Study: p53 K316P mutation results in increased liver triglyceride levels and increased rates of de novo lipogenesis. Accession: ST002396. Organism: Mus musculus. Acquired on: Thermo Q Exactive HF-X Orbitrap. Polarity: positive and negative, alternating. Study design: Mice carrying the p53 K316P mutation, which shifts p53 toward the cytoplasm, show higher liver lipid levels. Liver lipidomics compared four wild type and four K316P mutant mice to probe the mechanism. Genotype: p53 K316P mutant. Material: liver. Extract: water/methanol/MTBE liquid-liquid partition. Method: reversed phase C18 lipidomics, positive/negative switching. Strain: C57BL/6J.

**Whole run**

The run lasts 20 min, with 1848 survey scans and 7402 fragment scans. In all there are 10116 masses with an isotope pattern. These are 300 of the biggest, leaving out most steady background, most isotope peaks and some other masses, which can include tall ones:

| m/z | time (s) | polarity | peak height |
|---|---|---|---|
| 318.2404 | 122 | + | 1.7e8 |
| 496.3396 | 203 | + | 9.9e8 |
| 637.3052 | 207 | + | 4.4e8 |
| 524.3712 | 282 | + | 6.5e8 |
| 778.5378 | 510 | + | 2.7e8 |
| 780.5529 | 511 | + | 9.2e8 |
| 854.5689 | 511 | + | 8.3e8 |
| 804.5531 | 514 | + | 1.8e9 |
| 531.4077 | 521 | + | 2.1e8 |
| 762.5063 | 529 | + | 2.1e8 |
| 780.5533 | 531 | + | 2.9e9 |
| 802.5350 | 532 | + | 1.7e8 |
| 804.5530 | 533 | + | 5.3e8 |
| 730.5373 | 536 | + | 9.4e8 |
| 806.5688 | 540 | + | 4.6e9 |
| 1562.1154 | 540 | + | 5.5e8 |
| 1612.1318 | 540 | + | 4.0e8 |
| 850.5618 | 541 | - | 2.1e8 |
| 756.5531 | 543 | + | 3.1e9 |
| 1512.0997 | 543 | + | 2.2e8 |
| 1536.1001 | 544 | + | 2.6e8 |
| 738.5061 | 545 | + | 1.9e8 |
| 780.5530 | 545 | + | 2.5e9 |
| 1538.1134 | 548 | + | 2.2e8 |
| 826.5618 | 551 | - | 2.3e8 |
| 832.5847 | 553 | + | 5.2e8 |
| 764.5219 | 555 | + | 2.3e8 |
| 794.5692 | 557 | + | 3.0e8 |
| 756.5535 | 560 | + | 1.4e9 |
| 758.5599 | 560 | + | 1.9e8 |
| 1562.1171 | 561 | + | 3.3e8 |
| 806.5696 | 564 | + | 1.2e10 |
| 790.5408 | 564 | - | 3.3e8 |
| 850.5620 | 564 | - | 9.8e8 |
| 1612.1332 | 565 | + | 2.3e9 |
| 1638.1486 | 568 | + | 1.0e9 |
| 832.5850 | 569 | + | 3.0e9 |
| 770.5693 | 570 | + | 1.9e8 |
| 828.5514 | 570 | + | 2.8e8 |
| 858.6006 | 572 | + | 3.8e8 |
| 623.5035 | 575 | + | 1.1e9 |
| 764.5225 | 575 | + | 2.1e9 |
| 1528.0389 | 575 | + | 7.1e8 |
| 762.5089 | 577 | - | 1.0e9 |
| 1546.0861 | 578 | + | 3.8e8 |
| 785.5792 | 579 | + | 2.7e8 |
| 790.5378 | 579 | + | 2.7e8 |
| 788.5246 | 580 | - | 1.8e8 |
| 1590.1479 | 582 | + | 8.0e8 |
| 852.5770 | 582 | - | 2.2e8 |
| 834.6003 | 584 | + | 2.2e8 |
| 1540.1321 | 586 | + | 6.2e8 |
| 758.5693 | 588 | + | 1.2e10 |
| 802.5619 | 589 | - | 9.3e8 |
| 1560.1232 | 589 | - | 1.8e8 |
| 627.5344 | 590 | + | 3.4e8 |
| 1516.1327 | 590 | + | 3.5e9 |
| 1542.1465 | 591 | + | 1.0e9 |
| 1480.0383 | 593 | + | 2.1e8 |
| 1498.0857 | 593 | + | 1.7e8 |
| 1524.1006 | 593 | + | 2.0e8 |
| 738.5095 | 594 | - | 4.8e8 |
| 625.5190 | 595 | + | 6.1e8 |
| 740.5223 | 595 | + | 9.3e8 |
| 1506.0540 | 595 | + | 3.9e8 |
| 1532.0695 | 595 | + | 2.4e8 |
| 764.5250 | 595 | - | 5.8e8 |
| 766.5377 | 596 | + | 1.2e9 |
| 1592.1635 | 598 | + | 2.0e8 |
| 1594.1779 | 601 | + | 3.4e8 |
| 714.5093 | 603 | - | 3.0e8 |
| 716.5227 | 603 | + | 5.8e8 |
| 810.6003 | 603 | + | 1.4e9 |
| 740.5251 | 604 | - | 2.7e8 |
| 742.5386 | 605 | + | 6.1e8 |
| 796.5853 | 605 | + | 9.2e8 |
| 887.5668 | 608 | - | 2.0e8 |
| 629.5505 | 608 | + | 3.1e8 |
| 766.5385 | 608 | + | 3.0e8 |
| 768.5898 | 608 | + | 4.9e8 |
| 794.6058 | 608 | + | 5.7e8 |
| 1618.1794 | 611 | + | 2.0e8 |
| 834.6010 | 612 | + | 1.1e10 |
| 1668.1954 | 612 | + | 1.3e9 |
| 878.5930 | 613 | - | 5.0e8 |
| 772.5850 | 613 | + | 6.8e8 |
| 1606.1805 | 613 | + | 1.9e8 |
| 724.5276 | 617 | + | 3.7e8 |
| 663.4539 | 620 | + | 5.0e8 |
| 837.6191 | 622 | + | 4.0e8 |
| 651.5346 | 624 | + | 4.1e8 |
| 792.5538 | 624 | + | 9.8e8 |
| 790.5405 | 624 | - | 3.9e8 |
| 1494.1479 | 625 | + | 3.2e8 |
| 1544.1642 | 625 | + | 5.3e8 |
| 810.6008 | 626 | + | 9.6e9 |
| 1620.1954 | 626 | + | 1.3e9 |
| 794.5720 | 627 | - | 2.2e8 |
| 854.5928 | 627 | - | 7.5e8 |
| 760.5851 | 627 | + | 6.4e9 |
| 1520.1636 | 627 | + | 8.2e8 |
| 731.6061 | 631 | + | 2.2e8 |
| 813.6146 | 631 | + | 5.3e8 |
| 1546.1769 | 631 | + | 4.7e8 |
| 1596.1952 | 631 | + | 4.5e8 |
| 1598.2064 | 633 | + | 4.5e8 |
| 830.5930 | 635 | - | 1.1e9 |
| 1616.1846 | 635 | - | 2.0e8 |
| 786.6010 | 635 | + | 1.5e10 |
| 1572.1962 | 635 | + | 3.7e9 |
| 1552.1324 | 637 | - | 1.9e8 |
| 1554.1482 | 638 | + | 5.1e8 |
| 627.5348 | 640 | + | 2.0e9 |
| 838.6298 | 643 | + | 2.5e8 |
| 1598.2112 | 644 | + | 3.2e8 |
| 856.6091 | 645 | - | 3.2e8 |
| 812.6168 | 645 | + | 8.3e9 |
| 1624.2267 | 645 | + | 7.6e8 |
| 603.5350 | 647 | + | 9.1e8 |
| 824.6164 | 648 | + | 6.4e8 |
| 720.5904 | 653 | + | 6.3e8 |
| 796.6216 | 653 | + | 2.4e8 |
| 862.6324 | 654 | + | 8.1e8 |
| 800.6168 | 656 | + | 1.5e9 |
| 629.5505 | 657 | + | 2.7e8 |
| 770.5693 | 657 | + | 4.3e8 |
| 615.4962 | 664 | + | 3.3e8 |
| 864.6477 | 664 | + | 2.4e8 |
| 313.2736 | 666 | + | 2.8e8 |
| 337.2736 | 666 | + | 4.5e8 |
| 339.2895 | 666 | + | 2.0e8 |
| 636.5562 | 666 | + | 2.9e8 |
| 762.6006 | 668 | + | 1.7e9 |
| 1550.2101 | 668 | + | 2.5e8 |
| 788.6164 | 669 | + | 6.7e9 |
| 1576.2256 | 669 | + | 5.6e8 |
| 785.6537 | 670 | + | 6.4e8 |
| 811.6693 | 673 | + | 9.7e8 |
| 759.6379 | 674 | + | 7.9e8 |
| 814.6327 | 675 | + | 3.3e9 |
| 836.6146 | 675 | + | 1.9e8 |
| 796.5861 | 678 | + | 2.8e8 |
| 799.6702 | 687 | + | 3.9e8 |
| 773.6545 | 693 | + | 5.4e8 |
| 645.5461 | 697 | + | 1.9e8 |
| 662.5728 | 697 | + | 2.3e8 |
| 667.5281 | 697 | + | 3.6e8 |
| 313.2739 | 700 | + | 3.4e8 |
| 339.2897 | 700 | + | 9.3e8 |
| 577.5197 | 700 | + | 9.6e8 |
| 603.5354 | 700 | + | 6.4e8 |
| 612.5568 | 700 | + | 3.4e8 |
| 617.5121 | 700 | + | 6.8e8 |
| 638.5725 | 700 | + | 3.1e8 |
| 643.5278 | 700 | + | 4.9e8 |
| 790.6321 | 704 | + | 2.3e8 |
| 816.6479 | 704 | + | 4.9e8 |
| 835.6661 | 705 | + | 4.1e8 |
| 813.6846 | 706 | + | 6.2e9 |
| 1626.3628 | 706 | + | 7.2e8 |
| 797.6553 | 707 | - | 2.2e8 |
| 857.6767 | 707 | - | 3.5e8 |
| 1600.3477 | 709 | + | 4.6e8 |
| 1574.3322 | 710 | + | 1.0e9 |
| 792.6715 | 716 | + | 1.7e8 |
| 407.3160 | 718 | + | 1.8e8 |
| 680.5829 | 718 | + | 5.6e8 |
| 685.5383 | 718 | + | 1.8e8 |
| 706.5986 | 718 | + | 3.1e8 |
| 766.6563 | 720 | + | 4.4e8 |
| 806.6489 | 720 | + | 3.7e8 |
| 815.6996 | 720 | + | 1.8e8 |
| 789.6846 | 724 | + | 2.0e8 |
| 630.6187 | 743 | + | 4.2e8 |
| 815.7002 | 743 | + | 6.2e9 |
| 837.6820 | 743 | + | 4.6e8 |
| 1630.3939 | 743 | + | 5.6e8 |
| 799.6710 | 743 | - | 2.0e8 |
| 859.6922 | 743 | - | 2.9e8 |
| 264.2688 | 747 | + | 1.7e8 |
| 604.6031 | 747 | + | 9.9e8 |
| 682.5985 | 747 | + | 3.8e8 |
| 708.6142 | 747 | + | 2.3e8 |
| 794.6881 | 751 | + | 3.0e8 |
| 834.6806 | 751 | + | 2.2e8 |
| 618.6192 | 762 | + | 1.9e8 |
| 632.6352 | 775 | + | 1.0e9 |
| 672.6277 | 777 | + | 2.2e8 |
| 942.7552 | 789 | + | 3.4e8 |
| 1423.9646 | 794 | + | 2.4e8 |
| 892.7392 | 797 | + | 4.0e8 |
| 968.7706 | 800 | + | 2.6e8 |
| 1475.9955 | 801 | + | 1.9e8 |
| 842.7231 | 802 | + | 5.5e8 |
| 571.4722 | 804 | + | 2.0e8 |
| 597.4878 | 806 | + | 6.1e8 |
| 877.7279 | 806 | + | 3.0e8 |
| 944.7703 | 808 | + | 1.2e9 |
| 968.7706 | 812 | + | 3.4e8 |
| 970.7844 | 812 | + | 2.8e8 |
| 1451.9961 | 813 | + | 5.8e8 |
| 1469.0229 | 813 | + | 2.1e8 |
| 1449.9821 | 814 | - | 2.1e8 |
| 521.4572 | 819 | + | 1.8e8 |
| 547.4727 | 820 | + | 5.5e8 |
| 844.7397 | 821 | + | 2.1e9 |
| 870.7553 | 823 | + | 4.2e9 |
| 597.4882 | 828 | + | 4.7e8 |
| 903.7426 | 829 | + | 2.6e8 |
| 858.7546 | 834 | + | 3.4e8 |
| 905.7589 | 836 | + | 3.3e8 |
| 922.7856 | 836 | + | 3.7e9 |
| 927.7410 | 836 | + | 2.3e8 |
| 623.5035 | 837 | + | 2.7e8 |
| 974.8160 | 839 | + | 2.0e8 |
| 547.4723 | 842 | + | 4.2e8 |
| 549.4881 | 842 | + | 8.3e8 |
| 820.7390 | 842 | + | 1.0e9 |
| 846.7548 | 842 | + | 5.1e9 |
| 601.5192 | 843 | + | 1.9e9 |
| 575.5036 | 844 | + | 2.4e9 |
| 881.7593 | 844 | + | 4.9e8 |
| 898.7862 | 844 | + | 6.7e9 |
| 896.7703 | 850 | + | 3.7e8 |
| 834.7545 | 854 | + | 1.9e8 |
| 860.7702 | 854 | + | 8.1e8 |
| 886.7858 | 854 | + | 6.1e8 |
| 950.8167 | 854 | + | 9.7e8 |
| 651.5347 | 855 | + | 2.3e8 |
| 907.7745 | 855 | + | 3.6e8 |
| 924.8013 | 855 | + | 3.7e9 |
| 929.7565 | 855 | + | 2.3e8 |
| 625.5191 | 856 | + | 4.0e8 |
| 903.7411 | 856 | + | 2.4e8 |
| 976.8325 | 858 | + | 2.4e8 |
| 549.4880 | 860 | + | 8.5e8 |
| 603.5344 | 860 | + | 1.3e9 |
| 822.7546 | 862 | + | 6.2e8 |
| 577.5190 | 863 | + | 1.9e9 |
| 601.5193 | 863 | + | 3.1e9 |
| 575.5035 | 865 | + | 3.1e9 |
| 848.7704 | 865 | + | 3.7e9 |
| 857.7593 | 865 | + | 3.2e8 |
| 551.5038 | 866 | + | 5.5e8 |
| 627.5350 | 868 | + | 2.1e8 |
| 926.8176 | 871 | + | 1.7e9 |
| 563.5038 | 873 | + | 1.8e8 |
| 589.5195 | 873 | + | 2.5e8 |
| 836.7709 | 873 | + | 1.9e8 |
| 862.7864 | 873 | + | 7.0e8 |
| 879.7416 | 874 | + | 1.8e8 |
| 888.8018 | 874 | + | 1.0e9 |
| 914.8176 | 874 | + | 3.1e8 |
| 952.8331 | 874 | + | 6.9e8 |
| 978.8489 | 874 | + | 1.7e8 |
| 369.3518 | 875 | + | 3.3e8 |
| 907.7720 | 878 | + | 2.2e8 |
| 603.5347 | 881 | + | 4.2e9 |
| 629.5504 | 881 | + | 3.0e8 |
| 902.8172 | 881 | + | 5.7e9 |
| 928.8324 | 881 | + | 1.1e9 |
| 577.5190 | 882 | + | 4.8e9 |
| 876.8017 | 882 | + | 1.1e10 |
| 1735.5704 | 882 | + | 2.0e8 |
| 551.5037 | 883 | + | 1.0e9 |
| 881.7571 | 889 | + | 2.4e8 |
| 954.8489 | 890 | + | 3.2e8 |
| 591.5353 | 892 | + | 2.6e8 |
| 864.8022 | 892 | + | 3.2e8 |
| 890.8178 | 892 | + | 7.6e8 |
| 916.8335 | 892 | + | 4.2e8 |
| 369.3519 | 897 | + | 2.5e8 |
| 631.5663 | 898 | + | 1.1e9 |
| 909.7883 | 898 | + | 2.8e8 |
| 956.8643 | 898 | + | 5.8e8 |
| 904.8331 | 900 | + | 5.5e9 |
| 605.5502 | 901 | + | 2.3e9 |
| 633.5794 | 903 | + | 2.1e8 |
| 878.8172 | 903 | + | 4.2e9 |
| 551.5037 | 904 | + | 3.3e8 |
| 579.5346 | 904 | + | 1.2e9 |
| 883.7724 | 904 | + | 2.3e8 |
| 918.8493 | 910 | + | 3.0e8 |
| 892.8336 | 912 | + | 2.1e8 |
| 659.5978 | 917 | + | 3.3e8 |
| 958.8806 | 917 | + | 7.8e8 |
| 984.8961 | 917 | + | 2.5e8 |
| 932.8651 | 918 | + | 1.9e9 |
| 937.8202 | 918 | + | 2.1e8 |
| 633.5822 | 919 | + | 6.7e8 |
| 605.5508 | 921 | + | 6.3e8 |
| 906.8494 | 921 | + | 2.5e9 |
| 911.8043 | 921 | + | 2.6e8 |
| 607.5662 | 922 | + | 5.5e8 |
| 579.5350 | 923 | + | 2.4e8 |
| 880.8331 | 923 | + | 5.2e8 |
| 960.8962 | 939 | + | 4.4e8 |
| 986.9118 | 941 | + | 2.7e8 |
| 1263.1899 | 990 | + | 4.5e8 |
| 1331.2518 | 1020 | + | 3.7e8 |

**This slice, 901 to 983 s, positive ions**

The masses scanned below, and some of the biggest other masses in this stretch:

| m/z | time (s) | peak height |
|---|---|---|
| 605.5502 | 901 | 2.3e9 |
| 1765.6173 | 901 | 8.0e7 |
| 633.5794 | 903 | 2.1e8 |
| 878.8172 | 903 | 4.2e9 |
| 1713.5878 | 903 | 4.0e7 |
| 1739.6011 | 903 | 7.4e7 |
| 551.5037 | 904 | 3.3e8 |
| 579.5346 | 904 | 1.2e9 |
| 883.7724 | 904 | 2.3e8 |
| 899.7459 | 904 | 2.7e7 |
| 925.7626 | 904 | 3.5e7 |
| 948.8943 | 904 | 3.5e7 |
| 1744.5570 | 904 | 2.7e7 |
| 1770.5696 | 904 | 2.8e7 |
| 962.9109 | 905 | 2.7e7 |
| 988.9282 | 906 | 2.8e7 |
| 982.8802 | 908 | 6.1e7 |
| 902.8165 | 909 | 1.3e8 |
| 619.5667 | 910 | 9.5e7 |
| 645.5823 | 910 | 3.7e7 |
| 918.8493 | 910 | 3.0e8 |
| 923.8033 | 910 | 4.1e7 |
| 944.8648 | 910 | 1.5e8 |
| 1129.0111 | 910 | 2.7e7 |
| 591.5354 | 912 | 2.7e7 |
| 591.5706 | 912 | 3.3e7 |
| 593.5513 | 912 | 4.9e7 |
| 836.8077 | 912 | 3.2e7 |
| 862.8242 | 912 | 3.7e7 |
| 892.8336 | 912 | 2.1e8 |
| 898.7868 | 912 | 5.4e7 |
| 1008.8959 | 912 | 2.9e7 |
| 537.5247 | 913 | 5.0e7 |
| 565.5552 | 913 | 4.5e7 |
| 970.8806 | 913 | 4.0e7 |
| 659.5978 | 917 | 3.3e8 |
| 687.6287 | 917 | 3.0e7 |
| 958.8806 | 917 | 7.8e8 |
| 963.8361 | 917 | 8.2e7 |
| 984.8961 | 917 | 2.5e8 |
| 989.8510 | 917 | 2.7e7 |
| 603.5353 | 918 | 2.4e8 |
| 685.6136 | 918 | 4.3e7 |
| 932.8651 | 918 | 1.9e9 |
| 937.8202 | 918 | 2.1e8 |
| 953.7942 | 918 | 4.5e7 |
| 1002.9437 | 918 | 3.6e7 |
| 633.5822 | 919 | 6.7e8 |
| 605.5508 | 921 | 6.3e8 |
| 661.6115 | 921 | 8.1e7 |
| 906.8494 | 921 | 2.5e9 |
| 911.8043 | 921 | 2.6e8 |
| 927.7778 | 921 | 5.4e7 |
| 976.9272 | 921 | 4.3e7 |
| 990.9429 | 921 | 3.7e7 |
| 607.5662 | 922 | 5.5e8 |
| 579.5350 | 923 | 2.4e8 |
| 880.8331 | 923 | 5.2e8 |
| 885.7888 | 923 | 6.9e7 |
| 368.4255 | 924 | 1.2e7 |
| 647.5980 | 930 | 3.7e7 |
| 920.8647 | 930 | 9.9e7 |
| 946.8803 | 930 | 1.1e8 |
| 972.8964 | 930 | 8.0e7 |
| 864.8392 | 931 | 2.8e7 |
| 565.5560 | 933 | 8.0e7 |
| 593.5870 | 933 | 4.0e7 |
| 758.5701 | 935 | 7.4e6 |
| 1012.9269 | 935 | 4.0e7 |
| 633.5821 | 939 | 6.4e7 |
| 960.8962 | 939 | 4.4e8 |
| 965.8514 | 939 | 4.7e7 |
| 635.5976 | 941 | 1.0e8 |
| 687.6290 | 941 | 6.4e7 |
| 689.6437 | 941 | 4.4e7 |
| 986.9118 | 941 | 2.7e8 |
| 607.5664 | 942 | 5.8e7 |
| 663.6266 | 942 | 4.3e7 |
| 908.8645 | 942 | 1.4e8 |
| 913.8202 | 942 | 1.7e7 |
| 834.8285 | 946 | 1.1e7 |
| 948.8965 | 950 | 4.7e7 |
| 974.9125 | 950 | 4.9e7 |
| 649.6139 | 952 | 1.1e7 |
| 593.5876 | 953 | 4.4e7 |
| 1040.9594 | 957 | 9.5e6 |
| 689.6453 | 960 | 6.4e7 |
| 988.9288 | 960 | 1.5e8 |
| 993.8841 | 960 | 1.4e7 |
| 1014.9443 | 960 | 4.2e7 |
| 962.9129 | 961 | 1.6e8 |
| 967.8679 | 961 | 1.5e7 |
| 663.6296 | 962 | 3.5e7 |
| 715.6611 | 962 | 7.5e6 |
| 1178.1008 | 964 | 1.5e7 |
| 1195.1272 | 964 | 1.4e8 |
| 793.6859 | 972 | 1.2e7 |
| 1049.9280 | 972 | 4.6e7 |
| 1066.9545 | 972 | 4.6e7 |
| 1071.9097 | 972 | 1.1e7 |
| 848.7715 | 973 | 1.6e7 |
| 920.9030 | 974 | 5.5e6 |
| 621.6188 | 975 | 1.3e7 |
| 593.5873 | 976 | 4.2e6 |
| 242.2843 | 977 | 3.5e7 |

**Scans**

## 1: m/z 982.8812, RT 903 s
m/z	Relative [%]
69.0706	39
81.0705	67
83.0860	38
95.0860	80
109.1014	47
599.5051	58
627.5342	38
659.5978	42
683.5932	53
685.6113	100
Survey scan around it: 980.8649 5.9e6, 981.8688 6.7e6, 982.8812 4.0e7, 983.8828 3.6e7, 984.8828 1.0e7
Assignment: Level 3: TG 60:5 | C63H112O6 | [M+NH4]+.
Annotated peaks: 659.5978 C43H79O4+ | 599.5051 C39H67O4+ | 109.1014 C8H13+ | 95.0860 C7H11+ | 83.0860 C6H11+ | 81.0705 C6H9+ | 69.0706 C5H9+

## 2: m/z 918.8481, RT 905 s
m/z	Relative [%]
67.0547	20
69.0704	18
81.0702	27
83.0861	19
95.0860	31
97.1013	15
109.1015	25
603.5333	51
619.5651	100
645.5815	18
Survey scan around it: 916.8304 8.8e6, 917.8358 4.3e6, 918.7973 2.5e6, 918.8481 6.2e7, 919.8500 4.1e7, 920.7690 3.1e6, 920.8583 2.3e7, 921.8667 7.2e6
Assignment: Level 3: TG 55:2 | C58H108O6 | [M+NH4]+. Sum composition; the individual chains are not resolved.
Annotated peaks: 645.5815 C42H77O4+ | 109.1015 C8H13+ | 97.1013 C7H13+ | 95.0860 C7H11+ | 83.0861 C6H11+ | 81.0702 C6H9+ | 69.0704 C5H9+ | 67.0547 C5H7+

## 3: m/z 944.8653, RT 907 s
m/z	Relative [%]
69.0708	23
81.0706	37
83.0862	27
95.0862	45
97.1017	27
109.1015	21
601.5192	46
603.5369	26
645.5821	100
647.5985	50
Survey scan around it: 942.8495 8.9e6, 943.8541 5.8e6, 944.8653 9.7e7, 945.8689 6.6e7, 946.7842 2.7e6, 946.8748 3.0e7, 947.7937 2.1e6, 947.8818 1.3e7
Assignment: triacylglycerol; TG 57:3; C60H110O6; [M+NH4]+.
Annotated peaks: 647.5985 C42H79O4+ | 645.5821 C42H77O4+ | 603.5369 C39H71O4+ | 601.5192 C39H69O4+ | 109.1015 C8H13+ | 97.1017 C7H13+ | 95.0862 C7H11+ | 83.0862 C6H11+ | 81.0706 C6H9+ | 69.0708 C5H9+

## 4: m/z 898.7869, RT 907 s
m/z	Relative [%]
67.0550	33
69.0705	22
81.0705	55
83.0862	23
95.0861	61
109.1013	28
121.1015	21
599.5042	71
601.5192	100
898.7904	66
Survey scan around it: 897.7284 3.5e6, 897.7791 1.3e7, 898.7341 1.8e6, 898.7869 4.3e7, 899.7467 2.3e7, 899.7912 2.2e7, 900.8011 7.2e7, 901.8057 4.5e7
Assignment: triacylglycerol; TG 54:5; C57H100O6; [M+NH4]+.
Annotated peaks: 898.7904 precursor | 601.5192 C39H69O4+ | 599.5042 C39H67O4+ | 121.1015 C9H13+ | 109.1013 C8H13+ | 95.0861 C7H11+ | 83.0862 C6H11+ | 81.0705 C6H9+ | 69.0705 C5H9+ | 67.0550 C5H7+

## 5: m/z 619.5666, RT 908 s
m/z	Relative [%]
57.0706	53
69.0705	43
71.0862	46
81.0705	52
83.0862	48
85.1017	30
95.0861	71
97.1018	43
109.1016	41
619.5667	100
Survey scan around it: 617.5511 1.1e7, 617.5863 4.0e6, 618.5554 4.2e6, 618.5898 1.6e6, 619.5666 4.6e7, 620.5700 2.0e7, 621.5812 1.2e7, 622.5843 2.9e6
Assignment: Composition C40H75O4+; not identified further.
Annotated peaks: 619.5667 precursor | 109.1016 C8H13+ | 97.1018 C7H13+ | 95.0861 C7H11+ | 85.1017 C6H13+ | 83.0862 C6H11+ | 81.0705 C6H9+ | 71.0862 C5H11+ | 69.0705 C5H9+ | 57.0706 C4H9+

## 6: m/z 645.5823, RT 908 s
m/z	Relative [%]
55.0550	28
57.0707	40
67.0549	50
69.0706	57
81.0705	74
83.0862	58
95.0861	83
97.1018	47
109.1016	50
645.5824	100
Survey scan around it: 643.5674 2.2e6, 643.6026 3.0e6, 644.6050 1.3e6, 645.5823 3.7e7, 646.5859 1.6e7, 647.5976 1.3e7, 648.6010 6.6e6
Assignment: Elutes with scan 2, which has this ion among its fragments, so it may be a piece formed before the scan. Without that clue: Composition C42H77O4+; not identified further.
Annotated peaks: 645.5824 precursor | 109.1016 C8H13+ | 97.1018 C7H13+ | 95.0861 C7H11+ | 83.0862 C6H11+ | 81.0705 C6H9+ | 69.0706 C5H9+ | 67.0549 C5H7+ | 57.0707 C4H9+ | 55.0550 C4H7+

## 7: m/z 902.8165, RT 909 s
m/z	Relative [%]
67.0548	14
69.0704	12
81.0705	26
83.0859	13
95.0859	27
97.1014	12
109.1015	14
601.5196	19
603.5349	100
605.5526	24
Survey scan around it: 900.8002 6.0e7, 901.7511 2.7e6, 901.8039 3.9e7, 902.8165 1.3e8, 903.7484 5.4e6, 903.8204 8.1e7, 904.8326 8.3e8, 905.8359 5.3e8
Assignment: [M+NH4]+ of TG 54:3, C57H104O6 (rule-based lipid annotation). Sum composition; the individual chains are not resolved.
Annotated peaks: 605.5526 C39H73O4+ | 603.5349 C39H71O4+ | 601.5196 C39H69O4+ | 109.1015 C8H13+ | 97.1014 C7H13+ | 95.0859 C7H11+ | 83.0859 C6H11+ | 81.0705 C6H9+ | 69.0704 C5H9+ | 67.0548 C5H7+

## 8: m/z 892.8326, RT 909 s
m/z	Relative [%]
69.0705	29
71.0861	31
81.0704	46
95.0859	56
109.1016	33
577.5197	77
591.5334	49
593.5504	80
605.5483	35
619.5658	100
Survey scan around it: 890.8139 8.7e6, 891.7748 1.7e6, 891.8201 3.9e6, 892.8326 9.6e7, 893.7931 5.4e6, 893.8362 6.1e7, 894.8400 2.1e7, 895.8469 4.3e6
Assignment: Lipid: TG 53:1 (C56H106O6, [M+NH4]+).
Annotated peaks: 619.5658 C40H75O4+ | 593.5504 C38H73O4+ | 577.5197 C37H69O4+ | 109.1016 C8H13+ | 95.0859 C7H11+ | 81.0704 C6H9+ | 71.0861 C5H11+ | 69.0705 C5H9+

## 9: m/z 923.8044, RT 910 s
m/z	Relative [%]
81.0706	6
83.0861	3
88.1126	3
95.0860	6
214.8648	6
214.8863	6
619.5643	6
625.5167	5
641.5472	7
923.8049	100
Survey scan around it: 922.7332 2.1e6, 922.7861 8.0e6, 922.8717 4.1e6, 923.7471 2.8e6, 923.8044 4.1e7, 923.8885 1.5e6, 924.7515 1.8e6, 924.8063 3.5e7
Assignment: Elutes with scan 2, and the two masses fit one molecule, C58H108O6, as [M+NH4]+ there and [M+Na]+ here. So this ion is probably C58H108NaO6+.
Annotated peaks: 923.8049 precursor | 625.5167 C39H70NaO4+ | 619.5643 C38H76NaO4+ | 95.0860 C7H11+ | 83.0861 C6H11+ | 81.0706 C6H9+

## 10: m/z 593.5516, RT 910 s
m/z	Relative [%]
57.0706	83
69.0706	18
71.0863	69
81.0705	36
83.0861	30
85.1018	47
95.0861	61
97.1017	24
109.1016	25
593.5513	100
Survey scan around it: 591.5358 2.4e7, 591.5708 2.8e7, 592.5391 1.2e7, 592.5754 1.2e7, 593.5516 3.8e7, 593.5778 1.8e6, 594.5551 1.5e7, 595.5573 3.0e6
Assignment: Elutes with scan 8, which has this ion among its fragments, so it may be a piece broken off in the ion source. From this scan alone: Ion formula probably C38H73O4+.
Annotated peaks: 593.5513 precursor | 109.1016 C8H13+ | 97.1017 C7H13+ | 95.0861 C7H11+ | 85.1018 C6H13+ | 83.0861 C6H11+ | 81.0705 C6H9+ | 71.0863 C5H11+ | 69.0706 C5H9+ | 57.0706 C4H9+

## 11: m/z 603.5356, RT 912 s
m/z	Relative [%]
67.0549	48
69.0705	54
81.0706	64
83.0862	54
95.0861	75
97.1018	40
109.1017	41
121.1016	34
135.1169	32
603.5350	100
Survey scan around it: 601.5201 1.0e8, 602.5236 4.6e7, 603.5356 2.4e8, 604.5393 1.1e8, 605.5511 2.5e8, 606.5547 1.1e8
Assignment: Composition C39H71O4+; not identified further.
Annotated peaks: 603.5350 precursor | 135.1169 C10H15+ | 121.1016 C9H13+ | 109.1017 C8H13+ | 97.1018 C7H13+ | 95.0861 C7H11+ | 83.0862 C6H11+ | 81.0706 C6H9+ | 69.0705 C5H9+ | 67.0549 C5H7+

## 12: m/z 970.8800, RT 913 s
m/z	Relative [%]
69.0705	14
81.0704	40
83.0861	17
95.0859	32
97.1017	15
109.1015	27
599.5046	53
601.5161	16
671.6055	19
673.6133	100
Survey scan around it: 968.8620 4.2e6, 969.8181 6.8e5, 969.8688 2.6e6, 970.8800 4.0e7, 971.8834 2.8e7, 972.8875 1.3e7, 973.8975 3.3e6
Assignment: Composition C62H116NO6+; not identified further.
Annotated peaks: 673.6133 C44H81O4+ | 599.5046 C39H67O4+ | 109.1015 C8H13+ | 97.1017 C7H13+ | 95.0859 C7H11+ | 83.0861 C6H11+ | 81.0704 C6H9+ | 69.0705 C5H9+

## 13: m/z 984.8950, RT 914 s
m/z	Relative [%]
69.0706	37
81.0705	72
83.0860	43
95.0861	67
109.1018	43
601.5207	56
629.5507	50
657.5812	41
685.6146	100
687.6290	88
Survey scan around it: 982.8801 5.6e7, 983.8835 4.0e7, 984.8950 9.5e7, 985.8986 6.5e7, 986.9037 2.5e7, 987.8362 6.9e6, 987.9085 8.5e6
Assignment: Level 3: TG 60:4 | C63H114O6 | [M+NH4]+.
Annotated peaks: 687.6290 C45H83O4+ | 685.6146 C45H81O4+ | 629.5507 C41H73O4+ | 601.5207 C39H69O4+ | 109.1018 C8H13+ | 95.0861 C7H11+ | 83.0860 C6H11+ | 81.0705 C6H9+ | 69.0706 C5H9+

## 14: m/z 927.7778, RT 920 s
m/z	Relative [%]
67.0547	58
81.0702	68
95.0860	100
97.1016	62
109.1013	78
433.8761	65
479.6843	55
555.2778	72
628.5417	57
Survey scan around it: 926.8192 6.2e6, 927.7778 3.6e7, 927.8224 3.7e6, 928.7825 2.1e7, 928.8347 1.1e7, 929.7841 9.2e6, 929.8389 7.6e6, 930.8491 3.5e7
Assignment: Ion formula probably C57H108KO6+.
Annotated peaks: 109.1013 C8H13+ | 97.1016 C7H13+ | 95.0860 C7H11+ | 81.0702 C6H9+ | 67.0547 C5H7+

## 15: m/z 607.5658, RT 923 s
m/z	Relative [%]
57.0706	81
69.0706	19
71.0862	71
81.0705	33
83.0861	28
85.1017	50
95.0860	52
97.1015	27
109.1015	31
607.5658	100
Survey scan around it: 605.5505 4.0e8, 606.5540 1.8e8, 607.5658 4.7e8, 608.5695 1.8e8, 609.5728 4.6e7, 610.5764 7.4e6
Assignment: Composition C39H75O4+; not identified further.
Annotated peaks: 607.5658 precursor | 109.1015 C8H13+ | 97.1015 C7H13+ | 95.0860 C7H11+ | 85.1017 C6H13+ | 83.0861 C6H11+ | 81.0705 C6H9+ | 71.0862 C5H11+ | 69.0706 C5H9+ | 57.0706 C4H9+

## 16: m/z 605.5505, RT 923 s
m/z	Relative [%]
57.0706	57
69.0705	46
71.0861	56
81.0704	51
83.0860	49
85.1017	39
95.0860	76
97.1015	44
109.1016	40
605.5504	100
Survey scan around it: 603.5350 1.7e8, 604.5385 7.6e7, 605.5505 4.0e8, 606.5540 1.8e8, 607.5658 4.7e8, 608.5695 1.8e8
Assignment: Likely formula C39H74O5 ([M+H-H2O]+, ion C39H73O4+).
Annotated peaks: 605.5504 precursor | 109.1016 C8H13+ | 97.1015 C7H13+ | 95.0860 C7H11+ | 85.1017 C6H13+ | 83.0860 C6H11+ | 81.0704 C6H9+ | 71.0861 C5H11+ | 69.0705 C5H9+ | 57.0706 C4H9+

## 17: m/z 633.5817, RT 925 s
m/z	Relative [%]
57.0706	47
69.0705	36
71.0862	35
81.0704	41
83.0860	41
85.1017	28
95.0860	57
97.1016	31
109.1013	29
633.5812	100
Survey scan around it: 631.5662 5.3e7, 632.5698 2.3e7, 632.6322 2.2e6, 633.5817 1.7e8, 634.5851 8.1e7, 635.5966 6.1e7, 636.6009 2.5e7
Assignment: Composition C41H77O4+; not identified further. Class: Glycerolipids.
Annotated peaks: 633.5812 precursor | 109.1013 C8H13+ | 97.1016 C7H13+ | 95.0860 C7H11+ | 85.1017 C6H13+ | 83.0860 C6H11+ | 81.0704 C6H9+ | 71.0862 C5H11+ | 69.0705 C5H9+ | 57.0706 C4H9+

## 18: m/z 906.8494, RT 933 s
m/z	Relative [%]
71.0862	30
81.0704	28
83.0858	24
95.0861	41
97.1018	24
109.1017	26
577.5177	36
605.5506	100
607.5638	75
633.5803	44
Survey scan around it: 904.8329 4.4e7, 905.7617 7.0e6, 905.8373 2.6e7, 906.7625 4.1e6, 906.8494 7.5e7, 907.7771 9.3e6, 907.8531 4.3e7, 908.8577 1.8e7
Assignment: This mass peaks at the same time as that of scan 14, and together they fit one molecule, C57H108O6, as [M+K]+ there and [M+NH4]+ here. So this ion is probably C57H112NO6+.
Annotated peaks: 605.5506 C39H73O4+ | 109.1017 C8H13+ | 97.1018 C7H13+ | 95.0861 C7H11+ | 83.0858 C6H11+ | 81.0704 C6H9+ | 71.0862 C5H11+

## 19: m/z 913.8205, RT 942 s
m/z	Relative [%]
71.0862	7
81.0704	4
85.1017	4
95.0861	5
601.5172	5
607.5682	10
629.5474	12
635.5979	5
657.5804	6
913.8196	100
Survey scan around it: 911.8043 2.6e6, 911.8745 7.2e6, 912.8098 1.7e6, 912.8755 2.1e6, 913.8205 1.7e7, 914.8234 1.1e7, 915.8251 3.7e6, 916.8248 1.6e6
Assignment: Composition C57H110NaO6+; not identified further.
Annotated peaks: 913.8196 precursor | 657.5804 C41H78NaO4+ | 601.5172 C37H70NaO4+ | 95.0861 C7H11+ | 85.1017 C6H13+ | 81.0704 C6H9+ | 71.0862 C5H11+

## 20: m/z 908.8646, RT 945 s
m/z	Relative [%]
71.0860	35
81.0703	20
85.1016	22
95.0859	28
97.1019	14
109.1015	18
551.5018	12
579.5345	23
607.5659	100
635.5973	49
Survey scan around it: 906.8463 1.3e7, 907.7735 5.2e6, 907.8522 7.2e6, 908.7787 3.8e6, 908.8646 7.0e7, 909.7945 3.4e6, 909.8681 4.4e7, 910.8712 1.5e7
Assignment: [M+NH4]+ of TG 54:0, C57H110O6 (rule-based lipid annotation).
Annotated peaks: 635.5973 C41H79O4+ | 607.5659 C39H75O4+ | 579.5345 C37H71O4+ | 109.1015 C8H13+ | 97.1019 C7H13+ | 95.0859 C7H11+ | 85.1016 C6H13+ | 81.0703 C6H9+ | 71.0860 C5H11+

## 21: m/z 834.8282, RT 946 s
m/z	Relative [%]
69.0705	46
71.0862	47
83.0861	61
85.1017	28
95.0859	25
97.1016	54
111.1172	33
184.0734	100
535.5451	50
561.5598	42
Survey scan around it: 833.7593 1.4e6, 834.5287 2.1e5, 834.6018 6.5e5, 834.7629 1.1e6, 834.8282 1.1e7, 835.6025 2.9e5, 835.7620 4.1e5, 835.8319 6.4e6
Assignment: Fragments with one fitting formula: 111.1172 C8H15+, 97.1016 C7H13+, 95.0859 C7H11+, 85.1017 C6H13+, 83.0861 C6H11+, 71.0862 C5H11+, 69.0705 C5H9+.

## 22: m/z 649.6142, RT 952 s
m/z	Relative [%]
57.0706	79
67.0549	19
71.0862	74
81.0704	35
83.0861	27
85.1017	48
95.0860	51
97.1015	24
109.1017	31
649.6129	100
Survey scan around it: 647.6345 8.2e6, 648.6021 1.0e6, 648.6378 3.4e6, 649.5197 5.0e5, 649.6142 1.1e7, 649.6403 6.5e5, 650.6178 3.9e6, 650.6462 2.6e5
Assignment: Ion formula probably C42H81O4+.
Annotated peaks: 649.6129 precursor | 109.1017 C8H13+ | 97.1015 C7H13+ | 95.0860 C7H11+ | 85.1017 C6H13+ | 83.0861 C6H11+ | 81.0704 C6H9+ | 71.0862 C5H11+ | 67.0549 C5H7+ | 57.0706 C4H9+

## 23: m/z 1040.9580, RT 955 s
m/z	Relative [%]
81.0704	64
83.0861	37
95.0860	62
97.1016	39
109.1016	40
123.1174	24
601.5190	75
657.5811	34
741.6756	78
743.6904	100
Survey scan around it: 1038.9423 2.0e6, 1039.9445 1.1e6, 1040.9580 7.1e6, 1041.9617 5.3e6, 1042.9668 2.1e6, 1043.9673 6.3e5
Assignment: Composition C67H126NO6+; not identified further.
Annotated peaks: 741.6756 C49H89O4+ | 601.5190 C39H69O4+ | 123.1174 C9H15+ | 109.1016 C8H13+ | 97.1016 C7H13+ | 95.0860 C7H11+ | 83.0861 C6H11+ | 81.0704 C6H9+

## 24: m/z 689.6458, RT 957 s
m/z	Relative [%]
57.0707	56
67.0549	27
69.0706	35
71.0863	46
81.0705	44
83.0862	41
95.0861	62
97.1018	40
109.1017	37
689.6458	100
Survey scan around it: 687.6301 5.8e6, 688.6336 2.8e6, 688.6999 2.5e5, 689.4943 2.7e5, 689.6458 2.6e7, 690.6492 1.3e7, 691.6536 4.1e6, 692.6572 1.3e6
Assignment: Ion formula probably C45H85O4+.
Annotated peaks: 689.6458 precursor | 109.1017 C8H13+ | 97.1018 C7H13+ | 95.0861 C7H11+ | 83.0862 C6H11+ | 81.0705 C6H9+ | 71.0863 C5H11+ | 69.0706 C5H9+ | 67.0549 C5H7+ | 57.0707 C4H9+

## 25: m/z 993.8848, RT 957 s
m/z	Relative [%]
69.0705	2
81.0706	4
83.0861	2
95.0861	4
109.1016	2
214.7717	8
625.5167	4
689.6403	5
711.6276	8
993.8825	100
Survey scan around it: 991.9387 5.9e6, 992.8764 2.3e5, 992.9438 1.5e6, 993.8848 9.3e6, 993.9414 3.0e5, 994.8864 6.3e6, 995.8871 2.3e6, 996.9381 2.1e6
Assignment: Ion formula probably C65H117O6+.

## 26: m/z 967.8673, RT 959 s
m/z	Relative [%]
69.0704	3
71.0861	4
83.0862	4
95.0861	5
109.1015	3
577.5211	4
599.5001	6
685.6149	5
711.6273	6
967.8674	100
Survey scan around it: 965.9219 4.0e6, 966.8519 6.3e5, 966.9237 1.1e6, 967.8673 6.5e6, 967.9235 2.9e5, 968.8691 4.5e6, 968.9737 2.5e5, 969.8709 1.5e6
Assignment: Composition C61H116NaO6+; not identified further.
Annotated peaks: 967.8674 precursor | 711.6273 C45H84NaO4+ | 109.1015 C8H13+ | 95.0861 C7H11+ | 83.0862 C6H11+ | 71.0861 C5H11+ | 69.0704 C5H9+

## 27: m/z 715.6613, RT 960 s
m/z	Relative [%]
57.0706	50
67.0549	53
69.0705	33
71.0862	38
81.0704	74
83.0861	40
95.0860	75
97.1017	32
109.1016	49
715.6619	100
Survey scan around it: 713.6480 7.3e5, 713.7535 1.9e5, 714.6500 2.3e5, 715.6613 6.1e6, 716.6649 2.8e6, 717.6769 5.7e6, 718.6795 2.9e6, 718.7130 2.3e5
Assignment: Likely formula C47H88O5 ([M+H-H2O]+, ion C47H87O4+). Class: Glycerolipids.
Annotated peaks: 715.6619 precursor | 109.1016 C8H13+ | 97.1017 C7H13+ | 95.0860 C7H11+ | 83.0861 C6H11+ | 81.0704 C6H9+ | 71.0862 C5H11+ | 69.0705 C5H9+ | 67.0549 C5H7+ | 57.0706 C4H9+

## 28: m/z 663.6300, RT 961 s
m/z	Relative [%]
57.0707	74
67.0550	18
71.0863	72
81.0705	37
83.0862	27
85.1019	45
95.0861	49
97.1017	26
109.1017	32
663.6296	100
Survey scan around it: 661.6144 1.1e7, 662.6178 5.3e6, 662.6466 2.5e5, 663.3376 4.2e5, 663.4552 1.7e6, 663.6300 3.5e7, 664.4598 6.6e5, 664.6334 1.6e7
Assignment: Ion formula probably C43H83O4+.
Annotated peaks: 663.6296 precursor | 109.1017 C8H13+ | 97.1017 C7H13+ | 95.0861 C7H11+ | 85.1019 C6H13+ | 83.0862 C6H11+ | 81.0705 C6H9+ | 71.0863 C5H11+ | 67.0550 C5H7+ | 57.0707 C4H9+

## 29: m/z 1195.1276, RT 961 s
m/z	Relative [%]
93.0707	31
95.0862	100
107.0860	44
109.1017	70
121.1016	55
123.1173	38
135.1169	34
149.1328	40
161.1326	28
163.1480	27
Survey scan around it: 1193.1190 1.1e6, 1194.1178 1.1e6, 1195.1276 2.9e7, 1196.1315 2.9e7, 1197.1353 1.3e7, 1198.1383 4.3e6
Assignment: Fragments with one fitting formula: 161.1326 C12H17+, 149.1328 C11H17+, 135.1169 C10H15+, 123.1173 C9H15+, 121.1016 C9H13+, 109.1017 C8H13+, 107.0860 C8H11+, 95.0862 C7H11+, 93.0707 C7H9+.

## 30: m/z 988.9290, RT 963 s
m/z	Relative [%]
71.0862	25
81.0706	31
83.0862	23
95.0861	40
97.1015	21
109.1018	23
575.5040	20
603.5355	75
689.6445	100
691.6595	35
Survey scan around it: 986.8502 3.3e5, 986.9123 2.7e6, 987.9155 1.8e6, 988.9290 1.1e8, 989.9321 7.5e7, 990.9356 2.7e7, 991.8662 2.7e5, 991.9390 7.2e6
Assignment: Lipid: TG 60:2 (C63H118O6, [M+NH4]+). Sum composition; the individual chains are not resolved.
Annotated peaks: 689.6445 C45H85O4+ | 603.5355 C39H71O4+ | 575.5040 C37H67O4+ | 109.1018 C8H13+ | 97.1015 C7H13+ | 95.0861 C7H11+ | 83.0862 C6H11+ | 81.0706 C6H9+ | 71.0862 C5H11+

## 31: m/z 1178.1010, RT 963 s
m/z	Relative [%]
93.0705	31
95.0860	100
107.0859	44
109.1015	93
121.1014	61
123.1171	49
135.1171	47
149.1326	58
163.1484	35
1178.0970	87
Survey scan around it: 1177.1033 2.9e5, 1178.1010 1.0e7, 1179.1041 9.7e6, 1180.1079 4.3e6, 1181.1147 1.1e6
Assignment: Fragments with one fitting formula: 163.1484 C12H19+, 149.1326 C11H17+, 135.1171 C10H15+, 123.1171 C9H15+, 121.1014 C9H13+, 109.1015 C8H13+, 107.0859 C8H11+, 95.0860 C7H11+, 93.0705 C7H9+.

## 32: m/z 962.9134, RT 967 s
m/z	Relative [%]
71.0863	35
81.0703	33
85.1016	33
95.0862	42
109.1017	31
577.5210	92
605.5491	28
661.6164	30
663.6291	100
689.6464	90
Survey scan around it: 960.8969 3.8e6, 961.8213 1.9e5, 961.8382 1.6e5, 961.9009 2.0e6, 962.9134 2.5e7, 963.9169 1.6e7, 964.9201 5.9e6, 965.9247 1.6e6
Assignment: [M+NH4]+ of TG 58:1, C61H116O6 (rule-based lipid annotation).
Annotated peaks: 689.6464 C45H85O4+ | 663.6291 C43H83O4+ | 661.6164 C43H81O4+ | 577.5210 C37H69O4+ | 109.1017 C8H13+ | 95.0862 C7H11+ | 85.1016 C6H13+ | 81.0703 C6H9+ | 71.0863 C5H11+

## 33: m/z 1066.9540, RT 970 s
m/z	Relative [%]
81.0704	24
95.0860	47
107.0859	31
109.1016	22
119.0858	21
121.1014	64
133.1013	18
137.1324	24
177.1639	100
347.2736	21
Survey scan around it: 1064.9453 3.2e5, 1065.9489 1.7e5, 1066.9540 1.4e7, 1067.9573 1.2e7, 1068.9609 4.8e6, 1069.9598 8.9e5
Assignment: Fragments with one fitting formula: 137.1324 C10H17+, 133.1013 C10H13+, 121.1014 C9H13+, 119.0858 C9H11+, 109.1016 C8H13+, 107.0859 C8H11+, 95.0860 C7H11+, 81.0704 C6H9+.

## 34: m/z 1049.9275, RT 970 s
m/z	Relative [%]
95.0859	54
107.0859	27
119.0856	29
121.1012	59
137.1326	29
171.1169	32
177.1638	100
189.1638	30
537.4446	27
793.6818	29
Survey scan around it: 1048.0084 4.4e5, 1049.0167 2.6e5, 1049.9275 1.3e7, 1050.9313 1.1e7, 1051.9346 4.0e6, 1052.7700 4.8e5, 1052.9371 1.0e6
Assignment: Fragments with one fitting formula: 171.1169 C13H15+, 137.1326 C10H17+, 121.1012 C9H13+, 119.0856 C9H11+, 107.0859 C8H11+, 95.0859 C7H11+.

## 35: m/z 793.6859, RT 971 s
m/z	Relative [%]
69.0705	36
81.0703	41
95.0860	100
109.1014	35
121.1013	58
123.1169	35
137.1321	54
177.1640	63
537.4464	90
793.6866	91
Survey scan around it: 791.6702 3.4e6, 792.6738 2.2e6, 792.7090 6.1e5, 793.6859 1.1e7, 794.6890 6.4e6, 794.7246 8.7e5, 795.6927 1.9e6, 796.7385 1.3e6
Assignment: Fragments with one fitting formula: 123.1169 C9H15+, 121.1013 C9H13+, 109.1014 C8H13+, 95.0860 C7H11+, 81.0703 C6H9+, 69.0705 C5H9+.

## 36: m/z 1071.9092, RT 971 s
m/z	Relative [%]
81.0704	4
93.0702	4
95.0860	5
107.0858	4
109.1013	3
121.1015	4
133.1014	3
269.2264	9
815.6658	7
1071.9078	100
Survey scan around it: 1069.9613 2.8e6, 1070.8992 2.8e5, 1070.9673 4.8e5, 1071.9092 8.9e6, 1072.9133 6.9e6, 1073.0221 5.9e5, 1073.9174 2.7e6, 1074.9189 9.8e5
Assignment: Fragments with one fitting formula: 133.1014 C10H13+, 121.1015 C9H13+, 109.1013 C8H13+, 107.0858 C8H11+, 95.0860 C7H11+, 93.0702 C7H9+, 81.0704 C6H9+.

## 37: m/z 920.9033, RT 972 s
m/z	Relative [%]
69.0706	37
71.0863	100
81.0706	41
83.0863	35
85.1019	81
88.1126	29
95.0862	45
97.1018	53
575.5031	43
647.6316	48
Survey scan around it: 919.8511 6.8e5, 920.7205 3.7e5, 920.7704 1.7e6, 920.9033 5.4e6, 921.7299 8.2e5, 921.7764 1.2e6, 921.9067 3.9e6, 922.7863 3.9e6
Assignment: Ion formula probably C59H118NO5+.
Annotated peaks: 97.1018 C7H13+ | 95.0862 C7H11+ | 85.1019 C6H13+ | 83.0863 C6H11+ | 81.0706 C6H9+ | 71.0863 C5H11+ | 69.0706 C5H9+

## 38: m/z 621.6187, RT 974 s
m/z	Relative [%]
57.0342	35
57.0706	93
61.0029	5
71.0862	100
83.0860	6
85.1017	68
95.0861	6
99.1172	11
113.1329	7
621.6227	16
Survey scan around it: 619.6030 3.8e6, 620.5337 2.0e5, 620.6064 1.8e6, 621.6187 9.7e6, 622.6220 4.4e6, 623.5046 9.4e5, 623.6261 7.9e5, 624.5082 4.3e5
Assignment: Ranked ion formulas (unconfirmed): C41H81O3+, score 0.89. If right, neutral C41H80O3, [M+H]+. Assuming C41H81O3+: assigned ions: 113.1329 C8H17+, 99.1172 C7H15+, 95.0861 C7H11+, 85.1017 C6H13+, 83.0860 C6H11+, 71.0862 C5H11+, 57.0706 C4H9+, 57.0342 C3H5O+.

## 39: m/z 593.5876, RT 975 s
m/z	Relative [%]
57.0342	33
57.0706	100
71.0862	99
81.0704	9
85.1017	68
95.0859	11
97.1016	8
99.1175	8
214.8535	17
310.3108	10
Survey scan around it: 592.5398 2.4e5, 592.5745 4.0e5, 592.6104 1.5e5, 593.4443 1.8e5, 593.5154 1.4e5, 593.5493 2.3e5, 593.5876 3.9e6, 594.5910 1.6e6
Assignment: Ranked ion formulas (unconfirmed): C39H77O3+, score 0.88. If right, neutral C39H76O3, [M+H]+. Assuming C39H77O3+: peaks explained: 99.1175 C7H15+, 97.1016 C7H13+, 95.0859 C7H11+, 85.1017 C6H13+, 81.0704 C6H9+, 71.0862 C5H11+, 57.0706 C4H9+, 57.0342 C3H5O+.

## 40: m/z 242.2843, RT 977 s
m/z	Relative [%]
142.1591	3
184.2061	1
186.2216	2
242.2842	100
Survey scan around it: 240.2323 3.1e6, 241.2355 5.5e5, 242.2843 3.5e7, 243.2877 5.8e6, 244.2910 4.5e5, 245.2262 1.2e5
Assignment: [M]+ of C16H36N; probably Tetrabutylammonium, CCCC[N+](CCCC)(CCCC)CCCC or a near isomer.
Annotated peaks: 242.2842 precursor | 186.2216 C12H28N+ loss of C4H8 | 184.2061 C12H26N+ loss of C4H10 | 142.1591 C9H20N+
Possible structures for C16H36N [M]+ (probability): Tetrabutylammonium, CCCC[N+](CCCC)(CCCC)CCCC: 0.48 | other: 0.52

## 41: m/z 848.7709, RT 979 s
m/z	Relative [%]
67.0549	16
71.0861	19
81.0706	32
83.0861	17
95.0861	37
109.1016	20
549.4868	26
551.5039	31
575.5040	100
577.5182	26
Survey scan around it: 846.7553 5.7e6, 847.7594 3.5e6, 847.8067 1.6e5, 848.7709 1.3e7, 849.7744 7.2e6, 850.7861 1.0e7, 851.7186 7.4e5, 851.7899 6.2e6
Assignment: Level 3: TG 50:2 | C53H98O6 | [M+NH4]+.
Annotated peaks: 575.5040 C37H67O4+ | 551.5039 C35H67O4+ | 109.1016 C8H13+ | 95.0861 C7H11+ | 83.0861 C6H11+ | 81.0706 C6H9+ | 71.0861 C5H11+ | 67.0549 C5H7+

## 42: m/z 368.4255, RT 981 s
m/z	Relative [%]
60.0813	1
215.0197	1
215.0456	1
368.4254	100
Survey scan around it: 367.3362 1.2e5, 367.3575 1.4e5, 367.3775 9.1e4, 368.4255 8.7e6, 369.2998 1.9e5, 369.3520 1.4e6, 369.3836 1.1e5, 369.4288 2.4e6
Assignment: Ion formula probably C25H54N+. A better scan would help confirm this.

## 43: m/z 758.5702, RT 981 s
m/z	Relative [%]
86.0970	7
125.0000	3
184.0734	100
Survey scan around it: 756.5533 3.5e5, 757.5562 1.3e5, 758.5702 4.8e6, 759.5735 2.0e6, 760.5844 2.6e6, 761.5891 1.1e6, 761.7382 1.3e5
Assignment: Lipid PC 34:2 (C42H80NO8P, [M+H]+); chains and positions are not fixed.
Annotated peaks: 184.0734 C5H15NO4P+ | 86.0970 C5H12N+

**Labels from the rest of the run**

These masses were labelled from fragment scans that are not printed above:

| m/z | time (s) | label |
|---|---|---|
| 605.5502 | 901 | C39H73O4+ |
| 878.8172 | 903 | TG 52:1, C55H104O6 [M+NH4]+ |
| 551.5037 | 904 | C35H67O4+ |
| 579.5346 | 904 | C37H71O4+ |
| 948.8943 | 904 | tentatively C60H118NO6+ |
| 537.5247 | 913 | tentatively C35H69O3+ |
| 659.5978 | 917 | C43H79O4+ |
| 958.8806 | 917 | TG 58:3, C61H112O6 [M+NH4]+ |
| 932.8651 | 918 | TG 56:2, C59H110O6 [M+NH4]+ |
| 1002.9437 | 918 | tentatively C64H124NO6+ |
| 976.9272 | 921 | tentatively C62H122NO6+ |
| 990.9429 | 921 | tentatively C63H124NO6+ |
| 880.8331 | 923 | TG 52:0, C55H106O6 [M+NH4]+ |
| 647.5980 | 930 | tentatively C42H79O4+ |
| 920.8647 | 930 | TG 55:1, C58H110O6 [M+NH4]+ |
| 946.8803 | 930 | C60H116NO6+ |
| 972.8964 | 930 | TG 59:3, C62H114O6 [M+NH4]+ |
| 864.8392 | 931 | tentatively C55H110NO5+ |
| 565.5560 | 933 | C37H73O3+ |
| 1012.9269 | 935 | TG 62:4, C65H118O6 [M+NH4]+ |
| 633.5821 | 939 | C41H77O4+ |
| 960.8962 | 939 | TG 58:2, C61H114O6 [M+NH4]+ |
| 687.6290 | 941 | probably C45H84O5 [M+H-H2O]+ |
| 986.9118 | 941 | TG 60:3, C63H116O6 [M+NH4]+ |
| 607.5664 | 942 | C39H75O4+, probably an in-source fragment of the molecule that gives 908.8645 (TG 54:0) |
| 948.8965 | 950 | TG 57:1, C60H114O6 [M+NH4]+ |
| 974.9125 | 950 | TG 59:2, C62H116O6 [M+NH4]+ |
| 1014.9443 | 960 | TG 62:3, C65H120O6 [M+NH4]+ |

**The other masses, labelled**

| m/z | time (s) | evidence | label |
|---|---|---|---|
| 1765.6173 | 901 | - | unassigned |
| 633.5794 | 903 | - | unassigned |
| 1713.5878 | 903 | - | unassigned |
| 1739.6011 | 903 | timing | probably [2M+NH4]+ of the molecule that gives 878.8172 (TG 52:1) |
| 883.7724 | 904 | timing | probably [M+Na]+ of the molecule that gives 878.8172 (TG 52:1) |
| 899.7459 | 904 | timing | probably [M+K]+ of the molecule that gives 878.8172 (TG 52:1) |
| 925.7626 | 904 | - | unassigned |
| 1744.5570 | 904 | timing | probably [2M+Na]+ of the molecule that gives 878.8172 (TG 52:1) |
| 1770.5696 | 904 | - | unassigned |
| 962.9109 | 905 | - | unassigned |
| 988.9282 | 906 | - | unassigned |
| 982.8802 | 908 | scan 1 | TG 60:5, C63H112O6 [M+NH4]+ |
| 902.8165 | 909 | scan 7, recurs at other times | TG 54:3, C57H104O6 [M+NH4]+ (perhaps background, or a peak's tail) |
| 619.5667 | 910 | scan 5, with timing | C40H75O4+, probably an in-source fragment of the molecule that gives 892.8336 (TG 53:1) |
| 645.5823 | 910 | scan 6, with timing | C42H77O4+, probably an in-source fragment of the molecule that gives 918.8493 (TG 55:2) |
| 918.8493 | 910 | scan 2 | TG 55:2, C58H108O6 [M+NH4]+ |
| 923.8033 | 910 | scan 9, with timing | probably [M+Na]+ of the molecule that gives 918.8493 (TG 55:2) |
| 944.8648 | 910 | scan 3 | TG 57:3, C60H110O6 [M+NH4]+ |
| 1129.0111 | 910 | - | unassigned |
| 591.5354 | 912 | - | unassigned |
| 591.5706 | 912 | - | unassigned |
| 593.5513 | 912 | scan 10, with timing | C38H73O4+, probably an in-source fragment of the molecule that gives 892.8336 (TG 53:1) |
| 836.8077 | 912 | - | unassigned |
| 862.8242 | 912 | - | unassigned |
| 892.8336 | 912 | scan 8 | TG 53:1, C56H106O6 [M+NH4]+ |
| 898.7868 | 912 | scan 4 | TG 54:5, C57H100O6 [M+NH4]+ |
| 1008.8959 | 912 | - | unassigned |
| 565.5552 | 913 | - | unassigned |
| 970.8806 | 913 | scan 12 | C62H116NO6+ |
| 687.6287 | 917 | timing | probably an in-source fragment of the molecule that gives 984.8961 (TG 60:4) |
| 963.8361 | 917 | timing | probably [M+Na]+ of the molecule that gives 958.8806 (TG 58:3) |
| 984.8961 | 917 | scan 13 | TG 60:4, C63H114O6 [M+NH4]+ |
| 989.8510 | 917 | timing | probably [M+Na]+ of the molecule that gives 984.8961 (TG 60:4) |
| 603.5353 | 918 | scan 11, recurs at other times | C39H71O4+ (perhaps background, or a peak's tail) |
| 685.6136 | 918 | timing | probably an in-source fragment of the molecule that gives 984.8961 (TG 60:4) |
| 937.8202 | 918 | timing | probably [M+Na]+ of the molecule that gives 932.8651 (TG 56:2) |
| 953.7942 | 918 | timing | probably [M+K]+ of the molecule that gives 932.8651 (TG 56:2) |
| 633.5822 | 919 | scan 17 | C41H77O4+ |
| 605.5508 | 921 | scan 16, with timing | C39H73O4+, probably an in-source fragment of the molecule that gives 906.8494 (C57H108O6) |
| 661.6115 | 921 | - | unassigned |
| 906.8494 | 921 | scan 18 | probably C57H108O6 [M+NH4]+ |
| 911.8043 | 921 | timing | probably [M+Na]+ of the molecule that gives 906.8494 (C57H108O6) |
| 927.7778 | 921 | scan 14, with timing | probably [M+K]+ of the molecule that gives 906.8494 (C57H108O6) |
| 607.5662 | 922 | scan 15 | C39H75O4+ |
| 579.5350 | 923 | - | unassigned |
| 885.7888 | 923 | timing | probably [M+Na]+ of the molecule that gives 880.8331 (TG 52:0) |
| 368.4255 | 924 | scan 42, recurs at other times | tentatively C25H54N+ (perhaps background, or a peak's tail) |
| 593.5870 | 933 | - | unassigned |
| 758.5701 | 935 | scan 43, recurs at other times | PC 34:2, C42H80NO8P [M+H]+ (perhaps background, or a peak's tail) |
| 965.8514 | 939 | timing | probably [M+Na]+ of the molecule that gives 960.8962 (TG 58:2) |
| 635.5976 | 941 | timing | probably an in-source fragment of the molecule that gives 908.8645 (TG 54:0) |
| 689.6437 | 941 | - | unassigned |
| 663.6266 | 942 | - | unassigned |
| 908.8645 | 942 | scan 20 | TG 54:0, C57H110O6 [M+NH4]+ |
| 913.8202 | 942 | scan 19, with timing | probably [M+Na]+ of the molecule that gives 908.8645 (TG 54:0) |
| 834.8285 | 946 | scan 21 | unassigned |
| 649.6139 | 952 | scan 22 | tentatively C42H81O4+ |
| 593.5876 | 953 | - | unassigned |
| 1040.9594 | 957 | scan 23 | C67H126NO6+ |
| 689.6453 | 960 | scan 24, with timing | C45H85O4+, probably an in-source fragment of the molecule that gives 962.9129 (TG 58:1) |
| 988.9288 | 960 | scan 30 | TG 60:2, C63H118O6 [M+NH4]+ |
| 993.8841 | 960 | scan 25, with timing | tentatively C65H117O6+, though it may just be [M+Na]+ of the molecule that gives 988.9288 (TG 60:2) |
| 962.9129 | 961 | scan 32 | TG 58:1, C61H116O6 [M+NH4]+ |
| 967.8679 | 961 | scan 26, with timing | probably [M+Na]+ of the molecule that gives 962.9129 (TG 58:1) |
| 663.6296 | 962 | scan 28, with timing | C43H83O4+, probably an in-source fragment of the molecule that gives 962.9129 (TG 58:1) |
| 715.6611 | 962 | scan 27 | probably C47H88O5 [M+H-H2O]+ |
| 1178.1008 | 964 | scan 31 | unassigned |
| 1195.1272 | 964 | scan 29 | unassigned |
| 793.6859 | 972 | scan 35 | unassigned |
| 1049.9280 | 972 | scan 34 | unassigned |
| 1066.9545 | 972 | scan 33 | unassigned |
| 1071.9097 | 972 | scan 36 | unassigned |
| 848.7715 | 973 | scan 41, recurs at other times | TG 50:2, C53H98O6 [M+NH4]+ (perhaps background, or a peak's tail) |
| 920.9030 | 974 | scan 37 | tentatively C59H118NO5+ |
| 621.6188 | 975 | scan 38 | unassigned |
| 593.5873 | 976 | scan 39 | unassigned |
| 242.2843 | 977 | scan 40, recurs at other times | likely Tetrabutylammonium or an isomer, C16H36N [M]+, usually a lab contaminant (perhaps background, or a peak's tail) |

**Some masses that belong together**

- At 903 s, 5 masses probably come from one molecule, TG 52:1 (C55H104O6): 878.8172 [M+NH4]+, 883.7724 [M+Na]+, 899.7459 [M+K]+, 1744.5570 [2M+Na]+ and 1739.6011 [2M+NH4]+.
- At 910 s, 3 masses probably come from one molecule, TG 55:2 (C58H108O6): 918.8493 [M+NH4]+, 923.8033 [M+Na]+ and 645.5823 fragment.
- At 912 s, 3 masses probably come from one molecule, TG 53:1 (C56H106O6): 892.8336 [M+NH4]+, 593.5513 fragment and 619.5667 fragment.
- At 917 s, 4 masses probably come from one molecule, TG 60:4 (C63H114O6): 984.8961 [M+NH4]+, 989.8510 [M+Na]+, 685.6136 fragment and 687.6287 fragment.
- At 917 s, 2 masses probably come from one molecule, TG 58:3 (C61H112O6): 958.8806 [M+NH4]+ and 963.8361 [M+Na]+.
- At 918 s, 3 masses probably come from one molecule, TG 56:2 (C59H110O6): 932.8651 [M+NH4]+, 937.8202 [M+Na]+ and 953.7942 [M+K]+.
- At 921 s, 4 masses probably come from one molecule, C57H108O6: 906.8494 [M+NH4]+, 911.8043 [M+Na]+, 927.7778 [M+K]+ and 605.5508 fragment.
- At 923 s, 2 masses probably come from one molecule, TG 52:0 (C55H106O6): 880.8331 [M+NH4]+ and 885.7888 [M+Na]+.
- At 939 s, 2 masses probably come from one molecule, TG 58:2 (C61H114O6): 960.8962 [M+NH4]+ and 965.8514 [M+Na]+.
- At 942 s, 4 masses probably come from one molecule, TG 54:0 (C57H110O6): 908.8645 [M+NH4]+, 913.8202 [M+Na]+, 607.5664 fragment and 635.5976 fragment.
- At 961 s, 4 masses probably come from one molecule, TG 58:1 (C61H116O6): 962.9129 [M+NH4]+, 967.8679 [M+Na]+, 663.6296 fragment and 689.6453 fragment.